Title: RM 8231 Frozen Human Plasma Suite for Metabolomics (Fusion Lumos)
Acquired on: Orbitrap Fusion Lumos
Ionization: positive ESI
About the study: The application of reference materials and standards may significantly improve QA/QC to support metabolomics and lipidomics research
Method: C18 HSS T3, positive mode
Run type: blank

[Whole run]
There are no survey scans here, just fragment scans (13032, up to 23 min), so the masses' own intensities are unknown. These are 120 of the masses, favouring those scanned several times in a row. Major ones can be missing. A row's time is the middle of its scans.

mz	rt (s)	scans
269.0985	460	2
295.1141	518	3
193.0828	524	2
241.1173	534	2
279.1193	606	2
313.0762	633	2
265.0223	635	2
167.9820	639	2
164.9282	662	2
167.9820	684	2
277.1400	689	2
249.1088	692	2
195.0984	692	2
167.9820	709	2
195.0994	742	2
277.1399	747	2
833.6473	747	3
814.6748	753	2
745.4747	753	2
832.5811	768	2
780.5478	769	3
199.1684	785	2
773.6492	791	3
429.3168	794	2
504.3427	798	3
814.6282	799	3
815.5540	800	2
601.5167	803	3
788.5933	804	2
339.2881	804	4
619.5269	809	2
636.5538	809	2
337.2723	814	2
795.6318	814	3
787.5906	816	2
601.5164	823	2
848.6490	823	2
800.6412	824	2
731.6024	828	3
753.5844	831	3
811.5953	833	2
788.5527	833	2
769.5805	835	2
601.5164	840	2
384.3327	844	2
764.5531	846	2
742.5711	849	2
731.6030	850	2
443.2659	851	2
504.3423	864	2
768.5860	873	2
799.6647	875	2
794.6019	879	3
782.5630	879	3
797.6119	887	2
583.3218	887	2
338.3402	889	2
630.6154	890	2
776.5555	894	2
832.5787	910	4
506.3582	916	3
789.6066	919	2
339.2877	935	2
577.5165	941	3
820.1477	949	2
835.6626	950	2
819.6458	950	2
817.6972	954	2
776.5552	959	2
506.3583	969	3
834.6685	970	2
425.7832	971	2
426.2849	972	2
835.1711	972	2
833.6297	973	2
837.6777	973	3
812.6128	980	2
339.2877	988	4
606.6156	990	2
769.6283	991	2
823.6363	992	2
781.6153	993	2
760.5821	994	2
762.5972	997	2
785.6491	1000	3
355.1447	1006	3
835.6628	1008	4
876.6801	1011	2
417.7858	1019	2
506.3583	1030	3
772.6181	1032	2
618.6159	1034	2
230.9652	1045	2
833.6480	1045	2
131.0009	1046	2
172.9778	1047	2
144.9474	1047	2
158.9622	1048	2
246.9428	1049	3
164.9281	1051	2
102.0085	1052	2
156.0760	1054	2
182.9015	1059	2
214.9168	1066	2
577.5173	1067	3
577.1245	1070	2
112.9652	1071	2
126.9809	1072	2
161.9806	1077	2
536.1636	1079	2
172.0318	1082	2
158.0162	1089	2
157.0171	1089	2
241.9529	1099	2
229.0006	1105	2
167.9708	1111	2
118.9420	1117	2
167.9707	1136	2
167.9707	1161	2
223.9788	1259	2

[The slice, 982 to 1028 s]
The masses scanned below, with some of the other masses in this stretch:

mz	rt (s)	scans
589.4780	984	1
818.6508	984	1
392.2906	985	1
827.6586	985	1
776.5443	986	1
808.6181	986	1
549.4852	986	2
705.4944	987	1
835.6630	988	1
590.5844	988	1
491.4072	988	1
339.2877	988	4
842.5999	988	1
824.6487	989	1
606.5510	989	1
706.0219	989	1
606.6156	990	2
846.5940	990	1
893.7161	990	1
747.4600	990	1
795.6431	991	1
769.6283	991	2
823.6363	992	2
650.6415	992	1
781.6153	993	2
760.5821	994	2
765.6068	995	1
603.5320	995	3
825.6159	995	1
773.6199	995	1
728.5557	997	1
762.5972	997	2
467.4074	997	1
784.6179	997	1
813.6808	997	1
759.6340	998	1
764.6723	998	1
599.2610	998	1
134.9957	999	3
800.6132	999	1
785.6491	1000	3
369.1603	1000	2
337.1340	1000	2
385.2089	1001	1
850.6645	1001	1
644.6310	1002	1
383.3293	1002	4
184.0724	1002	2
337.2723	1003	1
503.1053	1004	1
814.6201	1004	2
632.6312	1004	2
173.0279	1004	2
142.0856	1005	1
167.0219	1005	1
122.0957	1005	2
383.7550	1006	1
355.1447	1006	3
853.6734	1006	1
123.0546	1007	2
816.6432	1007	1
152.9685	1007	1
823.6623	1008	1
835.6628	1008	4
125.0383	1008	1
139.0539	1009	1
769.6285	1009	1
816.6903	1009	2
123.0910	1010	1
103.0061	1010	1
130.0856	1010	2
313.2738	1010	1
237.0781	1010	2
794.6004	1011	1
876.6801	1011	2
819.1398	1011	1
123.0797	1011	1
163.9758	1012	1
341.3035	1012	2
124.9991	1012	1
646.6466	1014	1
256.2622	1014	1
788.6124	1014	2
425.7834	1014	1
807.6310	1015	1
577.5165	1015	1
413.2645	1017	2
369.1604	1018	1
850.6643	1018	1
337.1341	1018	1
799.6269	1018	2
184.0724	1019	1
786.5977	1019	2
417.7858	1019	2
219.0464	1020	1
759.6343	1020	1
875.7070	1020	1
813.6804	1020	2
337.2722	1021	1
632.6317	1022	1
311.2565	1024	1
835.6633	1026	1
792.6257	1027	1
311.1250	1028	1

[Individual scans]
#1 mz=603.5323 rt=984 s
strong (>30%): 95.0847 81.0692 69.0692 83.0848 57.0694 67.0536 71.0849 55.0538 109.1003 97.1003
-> Ion C39H71O4+, likely [M+H-H2O]+ of C39H72O5; structure open. Confidence 0.93. Class: Glycerolipids.
Peak assignments: 109.1003: C8H13+; 97.1003: C7H13+; 95.0847: C7H11+; 83.0848: C6H11+; 81.0692: C6H9+; 71.0849: C5H11+; 69.0692: C5H9+; 67.0536: C5H7+; 57.0694: C4H9+; 55.0538: C4H7+

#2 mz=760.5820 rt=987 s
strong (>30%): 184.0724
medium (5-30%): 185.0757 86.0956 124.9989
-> Fragments are those of a phosphatidylcholine. Mass fits PC 34:1, C42H82NO8P, as [M+H]+.
Peak assignments: 184.0724: C5H15NO4P+; 124.9989: C2H6O4P+; 86.0956: C5H12N+

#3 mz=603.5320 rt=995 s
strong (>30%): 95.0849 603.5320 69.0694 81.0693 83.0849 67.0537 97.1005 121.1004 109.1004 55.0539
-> Ion C39H71O4+, likely [M+H-H2O]+ of C39H72O5; structure open. Confidence 0.95.
Peak assignments: 603.5320: precursor; 121.1004: C9H13+; 109.1004: C8H13+; 97.1005: C7H13+; 95.0849: C7H11+; 83.0849: C6H11+; 81.0693: C6H9+; 69.0694: C5H9+; 67.0537: C5H7+; 55.0539: C4H7+

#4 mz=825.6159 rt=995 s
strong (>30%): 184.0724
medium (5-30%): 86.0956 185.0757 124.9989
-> Tentative composition C47H87NO8P+.

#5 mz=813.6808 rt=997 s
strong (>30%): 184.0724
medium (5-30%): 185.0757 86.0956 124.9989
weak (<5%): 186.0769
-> SM 42:2;O2, C47H93N2O6P, [M+H]+; sphingomyelin by its class-specific fragments. Sum composition; the individual chains are not resolved.
Peak assignments: 184.0724: C5H15NO4P+; 124.9989: C2H6O4P+; 86.0956: C5H12N+

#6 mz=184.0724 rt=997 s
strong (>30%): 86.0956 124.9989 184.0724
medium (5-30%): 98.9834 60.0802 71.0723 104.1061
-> Ion formula C5H15NO4P+; adduct and structure open. May be an in-source fragment. Confidence 1.00.
Peak assignments: 184.0724: precursor; 124.9989: C2H6O4P+ (C3H9N lost); 104.1061: C5H14NO+ (HPO3 lost); 98.9834: H4O4P+ (C5H11N lost); 86.0956: C5H12N+ (H3PO4 lost); 60.0802: C3H10N+

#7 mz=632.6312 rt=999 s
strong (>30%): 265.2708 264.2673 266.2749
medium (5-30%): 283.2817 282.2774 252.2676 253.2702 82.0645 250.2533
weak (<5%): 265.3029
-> ceramide; Cer 18:1;O2/24:0; C42H83NO3; [M+H-H2O]+.
Peak assignments: 282.2774: C18H36NO+; 264.2673: C18H34N+; 252.2676: C17H34N+; 82.0645: C5H8N+

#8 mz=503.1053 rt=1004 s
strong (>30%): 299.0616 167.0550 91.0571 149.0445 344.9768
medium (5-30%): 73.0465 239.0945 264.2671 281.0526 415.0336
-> Low-mass fragments fit 167.0550 C6H7N4O2+, 149.0445 C6H5N4O+.

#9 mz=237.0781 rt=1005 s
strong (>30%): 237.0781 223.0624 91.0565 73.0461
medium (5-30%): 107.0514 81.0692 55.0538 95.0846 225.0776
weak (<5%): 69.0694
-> Reads as siloxane background ion. Confidence 0.95.

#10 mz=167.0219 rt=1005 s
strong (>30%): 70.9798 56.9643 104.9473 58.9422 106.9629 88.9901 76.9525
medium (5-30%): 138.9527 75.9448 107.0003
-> Reads as inorganic or metal-containing ion. Confidence 0.80.

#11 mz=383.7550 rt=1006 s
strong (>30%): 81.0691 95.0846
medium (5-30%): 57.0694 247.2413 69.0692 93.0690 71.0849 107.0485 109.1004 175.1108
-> Low-mass fragments fit 109.1004 C8H13+, 107.0485 C7H7O+, 95.0846 C7H11+, 93.0690 C7H9+, 81.0691 C6H9+, 71.0849 C5H11+, 69.0692 C5H9+, 57.0694 C4H9+.

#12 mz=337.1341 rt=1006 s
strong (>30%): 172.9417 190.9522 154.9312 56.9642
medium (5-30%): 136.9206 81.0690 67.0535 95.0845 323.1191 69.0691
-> Low-mass fragments fit 95.0845 C7H11+, 81.0690 C6H9+, 69.0691 C5H9+, 67.0535 C5H7+.

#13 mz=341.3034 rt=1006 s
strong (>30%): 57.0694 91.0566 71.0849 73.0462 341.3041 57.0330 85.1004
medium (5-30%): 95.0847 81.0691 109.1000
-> Likely the lipid MG 18:0 (C21H42O4, [M+H-H2O]+). Confidence 0.83.
Peak assignments: 341.3041: precursor; 109.1000: C8H13+; 95.0847: C7H11+; 85.1004: C6H13+; 81.0691: C6H9+; 71.0849: C5H11+; 57.0694: C4H9+; 57.0330: C3H5O+

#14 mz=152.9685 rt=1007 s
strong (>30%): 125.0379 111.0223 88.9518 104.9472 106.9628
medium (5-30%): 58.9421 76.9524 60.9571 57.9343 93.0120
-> Neutral losses: CH2O2 to 106.9628, CH2O2 + H2O to 88.9518.

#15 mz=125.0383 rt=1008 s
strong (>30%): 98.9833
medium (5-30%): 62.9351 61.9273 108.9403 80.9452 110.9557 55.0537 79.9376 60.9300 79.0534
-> No annotation.

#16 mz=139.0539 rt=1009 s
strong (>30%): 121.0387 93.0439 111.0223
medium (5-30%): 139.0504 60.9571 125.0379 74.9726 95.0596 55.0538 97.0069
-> Neutral losses: C2H4 to 111.0223, C3H6 to 97.0069.

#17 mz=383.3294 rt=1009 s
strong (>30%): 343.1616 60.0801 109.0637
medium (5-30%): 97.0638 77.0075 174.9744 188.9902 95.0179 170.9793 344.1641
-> Ion formula C27H43O+; adduct and structure open. This scan alone may not settle the call. Much of the strong signal is not assigned to this ion.

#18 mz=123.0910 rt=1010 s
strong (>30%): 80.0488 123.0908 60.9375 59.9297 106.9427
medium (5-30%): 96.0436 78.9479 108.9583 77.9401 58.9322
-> Tentative composition C7H11N2+. This spectrum alone may not be enough to confirm it.

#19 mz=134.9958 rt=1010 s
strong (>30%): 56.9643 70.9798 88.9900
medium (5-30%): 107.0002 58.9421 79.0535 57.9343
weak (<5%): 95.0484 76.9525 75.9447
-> Reads as calcium adduct ion (CaC2H7O4+). Confidence 0.93.

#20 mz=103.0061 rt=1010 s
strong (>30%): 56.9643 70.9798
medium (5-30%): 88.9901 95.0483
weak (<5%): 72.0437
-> Reads as calcium adduct ion (CaC2H7O2+). Confidence 0.87.

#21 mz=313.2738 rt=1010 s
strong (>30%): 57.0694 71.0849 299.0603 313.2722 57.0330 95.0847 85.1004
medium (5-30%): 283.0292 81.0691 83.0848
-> A weak lead: MG 16:0, C19H38O4, [M+H-H2O]+. Confidence 0.63.
Peak assignments: 313.2722: precursor; 95.0847: C7H11+; 85.1004: C6H13+; 83.0848: C6H11+; 81.0691: C6H9+; 71.0849: C5H11+; 57.0694: C4H9+; 57.0330: C3H5O+

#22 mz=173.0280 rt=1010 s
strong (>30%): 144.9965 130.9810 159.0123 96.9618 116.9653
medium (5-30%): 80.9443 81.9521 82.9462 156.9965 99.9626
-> Reads as inorganic or metal-containing ion. This scan alone may not settle the call. Confidence 0.78.

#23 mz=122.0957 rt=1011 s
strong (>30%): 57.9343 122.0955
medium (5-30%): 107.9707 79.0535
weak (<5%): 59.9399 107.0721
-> Tentative composition C8H12N+. Much of the strong signal is not assigned to this ion.

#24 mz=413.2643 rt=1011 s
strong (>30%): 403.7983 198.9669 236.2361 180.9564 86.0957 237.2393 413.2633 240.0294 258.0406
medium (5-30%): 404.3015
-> Low-mass fragments fit 86.0957 C5H12N+.

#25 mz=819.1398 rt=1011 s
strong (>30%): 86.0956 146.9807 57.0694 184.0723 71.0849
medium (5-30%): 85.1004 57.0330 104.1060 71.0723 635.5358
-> Low-mass fragments fit 104.1060 C5H14NO+, 86.0956 C5H12N+, 85.1004 C6H13+, 71.0849 C5H11+, 57.0694 C4H9+, 57.0330 C3H5O+. Commonly read as 104.1060 (choline), though other structures fit.

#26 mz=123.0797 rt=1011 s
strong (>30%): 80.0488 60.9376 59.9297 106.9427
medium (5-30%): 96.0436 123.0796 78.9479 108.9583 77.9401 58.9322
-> Ion C8H11O+, likely [M+H]+ of C8H10O; structure open. Much of the strong signal is not assigned to this ion.

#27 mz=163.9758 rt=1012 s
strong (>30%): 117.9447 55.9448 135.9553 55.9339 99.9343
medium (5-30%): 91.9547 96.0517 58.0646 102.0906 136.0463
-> Reads as inorganic or metal-containing ion. Confidence 0.80.

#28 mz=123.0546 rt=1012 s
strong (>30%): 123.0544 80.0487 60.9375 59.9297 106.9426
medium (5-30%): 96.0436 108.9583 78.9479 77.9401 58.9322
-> C6H6N2O, seen as [M+H]+; assigned to Nicotinamide, NC(=O)c1cccnc1.

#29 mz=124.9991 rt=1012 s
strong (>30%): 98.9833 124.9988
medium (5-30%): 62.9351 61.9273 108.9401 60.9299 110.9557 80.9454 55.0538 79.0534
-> Ion formula C2H6O4P+; adduct and structure open. May be an in-source fragment. Confidence 0.93.
Peak assignments: 124.9988: precursor; 98.9833: H4O4P+ (C2H2 lost)

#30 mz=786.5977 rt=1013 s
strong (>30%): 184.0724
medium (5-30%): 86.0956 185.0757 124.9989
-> Lipid: PC 36:2 (C44H84NO8P, [M+H]+).
Peak assignments: 184.0724: C5H15NO4P+; 124.9989: C2H6O4P+; 86.0956: C5H12N+

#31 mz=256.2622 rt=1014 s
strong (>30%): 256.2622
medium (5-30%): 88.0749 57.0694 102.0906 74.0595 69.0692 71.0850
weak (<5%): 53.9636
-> [M+H]+ of C16H33NO. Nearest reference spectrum Palmitamide, CCCCCCCCCCCCCCCC(N)=O; the fit is partial, so an isomer is as likely. Chain, branch and double-bond positions are not determined. (Fatty Acyls).
Peak assignments: 256.2622: precursor; 102.0906: C5H12NO+; 88.0749: C4H10NO+; 74.0595: C3H8NO+; 71.0850: C5H11+; 69.0692: C5H9+; 57.0694: C4H9+

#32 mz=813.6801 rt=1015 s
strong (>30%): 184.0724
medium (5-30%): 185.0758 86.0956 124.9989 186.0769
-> sphingomyelin; SM 42:2;O2; C47H93N2O6P; [M+H]+.
Peak assignments: 184.0724: C5H15NO4P+; 124.9989: C2H6O4P+; 86.0956: C5H12N+

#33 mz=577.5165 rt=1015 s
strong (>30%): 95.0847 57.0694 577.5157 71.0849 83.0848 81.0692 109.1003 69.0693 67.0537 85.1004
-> Tentative composition C37H69O4+.
Peak assignments: 577.5157: precursor; 109.1003: C8H13+; 95.0847: C7H11+; 85.1004: C6H13+; 83.0848: C6H11+; 81.0692: C6H9+; 71.0849: C5H11+; 69.0693: C5H9+; 67.0537: C5H7+; 57.0694: C4H9+

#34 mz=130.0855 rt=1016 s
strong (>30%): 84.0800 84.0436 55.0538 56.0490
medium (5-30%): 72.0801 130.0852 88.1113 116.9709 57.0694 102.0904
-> Ion formula C6H12NO2+; adduct and structure open. Confidence 1.00.
Peak assignments: 130.0852: precursor; 102.0904: C5H12NO+ (CO lost); 84.0800: C5H10N+ (CH2O2 lost); 84.0436: C4H6NO+ (C2H6O lost); 72.0801: C4H10N+ (C2H2O2 lost); 57.0694: C4H9+ (C2H3NO2 lost); 56.0490: C3H6N+ (C3H6O2 lost); 55.0538: C4H7+ (C2H5NO2 lost)

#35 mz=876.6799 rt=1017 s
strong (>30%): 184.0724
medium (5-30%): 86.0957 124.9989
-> Level 3: PC O-44:6 | C52H94NO7P | [M+H]+.
Peak assignments: 184.0724: C5H15NO4P+; 124.9989: C2H6O4P+; 86.0957: C5H12N+

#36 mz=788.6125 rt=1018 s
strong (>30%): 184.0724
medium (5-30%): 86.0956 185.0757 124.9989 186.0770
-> Level 3: PC 36:1 | C44H86NO8P | [M+H]+.
Peak assignments: 184.0724: C5H15NO4P+; 124.9989: C2H6O4P+; 86.0956: C5H12N+

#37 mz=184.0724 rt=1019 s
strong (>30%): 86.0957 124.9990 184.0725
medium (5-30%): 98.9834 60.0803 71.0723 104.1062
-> Ion formula C5H15NO4P+; adduct and structure open. Confidence 1.00.
Peak assignments: 184.0725: precursor; 124.9990: C2H6O4P+ (C3H9N lost); 104.1062: C5H14NO+ (HPO3 lost); 98.9834: H4O4P+ (C5H11N lost); 86.0957: C5H12N+ (H3PO4 lost); 60.0803: C3H10N+

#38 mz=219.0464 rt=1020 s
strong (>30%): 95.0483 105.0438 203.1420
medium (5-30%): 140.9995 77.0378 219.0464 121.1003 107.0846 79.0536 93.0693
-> C12H10O2S, seen as [M+H]+; assigned to Diphenylsulfone, O=S(=O)(c1ccccc1)c1ccccc1. Confidence 0.94.
Ranked candidates for C12H10O2S [M+H]+: Diphenylsulfone, O=S(=O)(c1ccccc1)c1ccccc1 (0.94); not listed (0.06)
Peak assignments: 219.0464: precursor; 140.9995: C6H5O2S+ (piece *S(=O)(=O)c1ccccc1); 95.0483: C6H7O+; 79.0536: C6H7+ (piece *c1ccccc1); 77.0378: C6H5+ phenyl

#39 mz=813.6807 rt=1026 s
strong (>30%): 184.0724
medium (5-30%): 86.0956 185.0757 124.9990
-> Lipid: SM 42:2;O2 (C47H93N2O6P, [M+H]+). Sum composition; the individual chains are not resolved.
Peak assignments: 184.0724: C5H15NO4P+; 124.9990: C2H6O4P+; 86.0956: C5H12N+

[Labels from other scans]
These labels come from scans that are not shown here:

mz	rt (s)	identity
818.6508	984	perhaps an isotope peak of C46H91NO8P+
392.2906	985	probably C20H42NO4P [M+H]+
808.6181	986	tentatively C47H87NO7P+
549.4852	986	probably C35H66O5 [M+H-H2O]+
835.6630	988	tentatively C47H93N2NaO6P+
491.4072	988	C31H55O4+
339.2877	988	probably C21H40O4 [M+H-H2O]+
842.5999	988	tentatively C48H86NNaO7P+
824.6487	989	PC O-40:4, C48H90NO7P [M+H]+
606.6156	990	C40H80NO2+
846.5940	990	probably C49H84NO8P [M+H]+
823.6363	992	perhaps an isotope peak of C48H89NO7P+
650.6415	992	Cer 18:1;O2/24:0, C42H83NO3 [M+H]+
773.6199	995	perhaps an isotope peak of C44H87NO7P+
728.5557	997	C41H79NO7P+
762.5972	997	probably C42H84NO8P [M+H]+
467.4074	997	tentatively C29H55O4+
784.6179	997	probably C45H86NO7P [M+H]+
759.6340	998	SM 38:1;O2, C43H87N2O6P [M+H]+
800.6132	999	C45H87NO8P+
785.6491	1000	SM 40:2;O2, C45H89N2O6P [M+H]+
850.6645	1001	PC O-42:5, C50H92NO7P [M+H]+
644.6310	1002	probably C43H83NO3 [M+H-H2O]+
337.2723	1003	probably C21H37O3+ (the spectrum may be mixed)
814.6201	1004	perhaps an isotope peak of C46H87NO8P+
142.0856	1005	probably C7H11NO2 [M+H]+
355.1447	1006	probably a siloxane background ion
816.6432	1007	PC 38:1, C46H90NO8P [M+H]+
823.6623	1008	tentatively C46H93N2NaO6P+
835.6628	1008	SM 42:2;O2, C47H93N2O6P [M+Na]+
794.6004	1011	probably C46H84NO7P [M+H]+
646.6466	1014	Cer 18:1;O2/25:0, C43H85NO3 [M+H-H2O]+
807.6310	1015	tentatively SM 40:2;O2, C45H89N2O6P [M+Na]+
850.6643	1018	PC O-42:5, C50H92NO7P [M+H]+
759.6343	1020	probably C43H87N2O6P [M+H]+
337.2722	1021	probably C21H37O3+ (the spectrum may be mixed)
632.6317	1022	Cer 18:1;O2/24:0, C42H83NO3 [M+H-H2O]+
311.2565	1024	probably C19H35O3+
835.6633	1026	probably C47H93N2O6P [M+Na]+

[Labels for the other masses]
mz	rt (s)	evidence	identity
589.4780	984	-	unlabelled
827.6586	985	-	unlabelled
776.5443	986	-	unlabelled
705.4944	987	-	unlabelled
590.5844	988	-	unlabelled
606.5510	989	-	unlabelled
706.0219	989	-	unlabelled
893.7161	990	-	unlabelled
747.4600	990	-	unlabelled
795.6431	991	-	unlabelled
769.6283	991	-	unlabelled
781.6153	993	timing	probably [M+Na]+ of the molecule that gives 759.6340 (SM 38:1;O2)
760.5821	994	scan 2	PC 34:1, C42H82NO8P [M+H]+
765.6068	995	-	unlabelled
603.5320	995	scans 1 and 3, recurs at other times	probably C39H72O5 [M+H-H2O]+ (perhaps background, or a peak's tail)
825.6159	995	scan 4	perhaps an isotope peak of C47H87NO8P+
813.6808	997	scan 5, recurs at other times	SM 42:2;O2, C47H93N2O6P [M+H]+ (perhaps background, or a peak's tail)
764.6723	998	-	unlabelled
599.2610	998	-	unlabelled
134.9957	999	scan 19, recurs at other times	probably a calcium adduct ion (perhaps background, or a peak's tail)
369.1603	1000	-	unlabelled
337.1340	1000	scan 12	unlabelled
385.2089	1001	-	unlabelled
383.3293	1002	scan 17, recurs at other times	probably C27H43O+ (the spectrum may be mixed) (perhaps background, or a peak's tail)
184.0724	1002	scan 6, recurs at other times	C5H15NO4P+ (perhaps background, or a peak's tail)
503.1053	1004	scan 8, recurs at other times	unlabelled (perhaps background, or a peak's tail)
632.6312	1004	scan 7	Cer 18:1;O2/24:0, C42H83NO3 [M+H-H2O]+
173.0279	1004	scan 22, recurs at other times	probably an inorganic or metal-containing ion (perhaps background, or a peak's tail)
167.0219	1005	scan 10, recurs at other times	probably an inorganic or metal-containing ion (perhaps background, or a peak's tail)
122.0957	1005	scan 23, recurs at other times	tentatively C8H12N+ (the spectrum may be mixed) (perhaps background, or a peak's tail)
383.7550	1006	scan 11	unlabelled
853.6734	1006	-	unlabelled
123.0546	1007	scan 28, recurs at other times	likely Nicotinamide, C6H6N2O [M+H]+ (perhaps background, or a peak's tail)
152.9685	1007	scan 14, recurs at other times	unlabelled (perhaps background, or a peak's tail)
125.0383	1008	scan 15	unlabelled
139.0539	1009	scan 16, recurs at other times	unlabelled (perhaps background, or a peak's tail)
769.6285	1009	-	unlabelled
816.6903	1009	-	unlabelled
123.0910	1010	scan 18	tentatively C7H11N2+
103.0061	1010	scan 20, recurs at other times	probably a calcium adduct ion (perhaps background, or a peak's tail)
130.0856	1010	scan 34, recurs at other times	C6H12NO2+ (perhaps background, or a peak's tail)
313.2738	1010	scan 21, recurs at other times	tentatively MG 16:0, C19H38O4 [M+H-H2O]+ (perhaps background, or a peak's tail)
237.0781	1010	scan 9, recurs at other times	probably a siloxane background ion (perhaps background, or a peak's tail)
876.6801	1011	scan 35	PC O-44:6, C52H94NO7P [M+H]+
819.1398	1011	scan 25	unlabelled
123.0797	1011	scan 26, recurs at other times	probably C8H10O [M+H]+ (the spectrum may be mixed) (perhaps background, or a peak's tail)
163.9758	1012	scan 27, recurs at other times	probably an inorganic or metal-containing ion (perhaps background, or a peak's tail)
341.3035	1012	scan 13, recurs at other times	likely MG 18:0, C21H42O4 [M+H-H2O]+ (perhaps background, or a peak's tail)
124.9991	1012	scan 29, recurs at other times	probably C2H6O4P+ (perhaps background, or a peak's tail)
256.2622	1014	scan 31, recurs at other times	tentatively Palmitamide or an isomer, C16H33NO [M+H]+, usually a lab contaminant (perhaps background, or a peak's tail)
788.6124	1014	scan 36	PC 36:1, C44H86NO8P [M+H]+
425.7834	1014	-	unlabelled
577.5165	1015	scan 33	tentatively C37H69O4+
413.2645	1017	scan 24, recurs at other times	unlabelled (perhaps background, or a peak's tail)
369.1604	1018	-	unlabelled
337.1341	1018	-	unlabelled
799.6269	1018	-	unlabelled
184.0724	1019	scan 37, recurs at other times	C5H15NO4P+ (perhaps background, or a peak's tail)
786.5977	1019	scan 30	PC 36:2, C44H84NO8P [M+H]+
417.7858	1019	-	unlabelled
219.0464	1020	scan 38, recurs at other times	Diphenylsulfone, C12H10O2S [M+H]+, usually a lab contaminant (perhaps background, or a peak's tail)
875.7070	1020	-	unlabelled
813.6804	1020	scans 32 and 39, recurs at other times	SM 42:2;O2, C47H93N2O6P [M+H]+ (perhaps background, or a peak's tail)
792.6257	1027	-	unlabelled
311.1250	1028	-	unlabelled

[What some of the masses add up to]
- At 998 s, 2 masses probably come from one molecule, SM 38:1;O2 (C43H87N2O6P): 759.6340 [M+H]+ and 781.6153 [M+Na]+.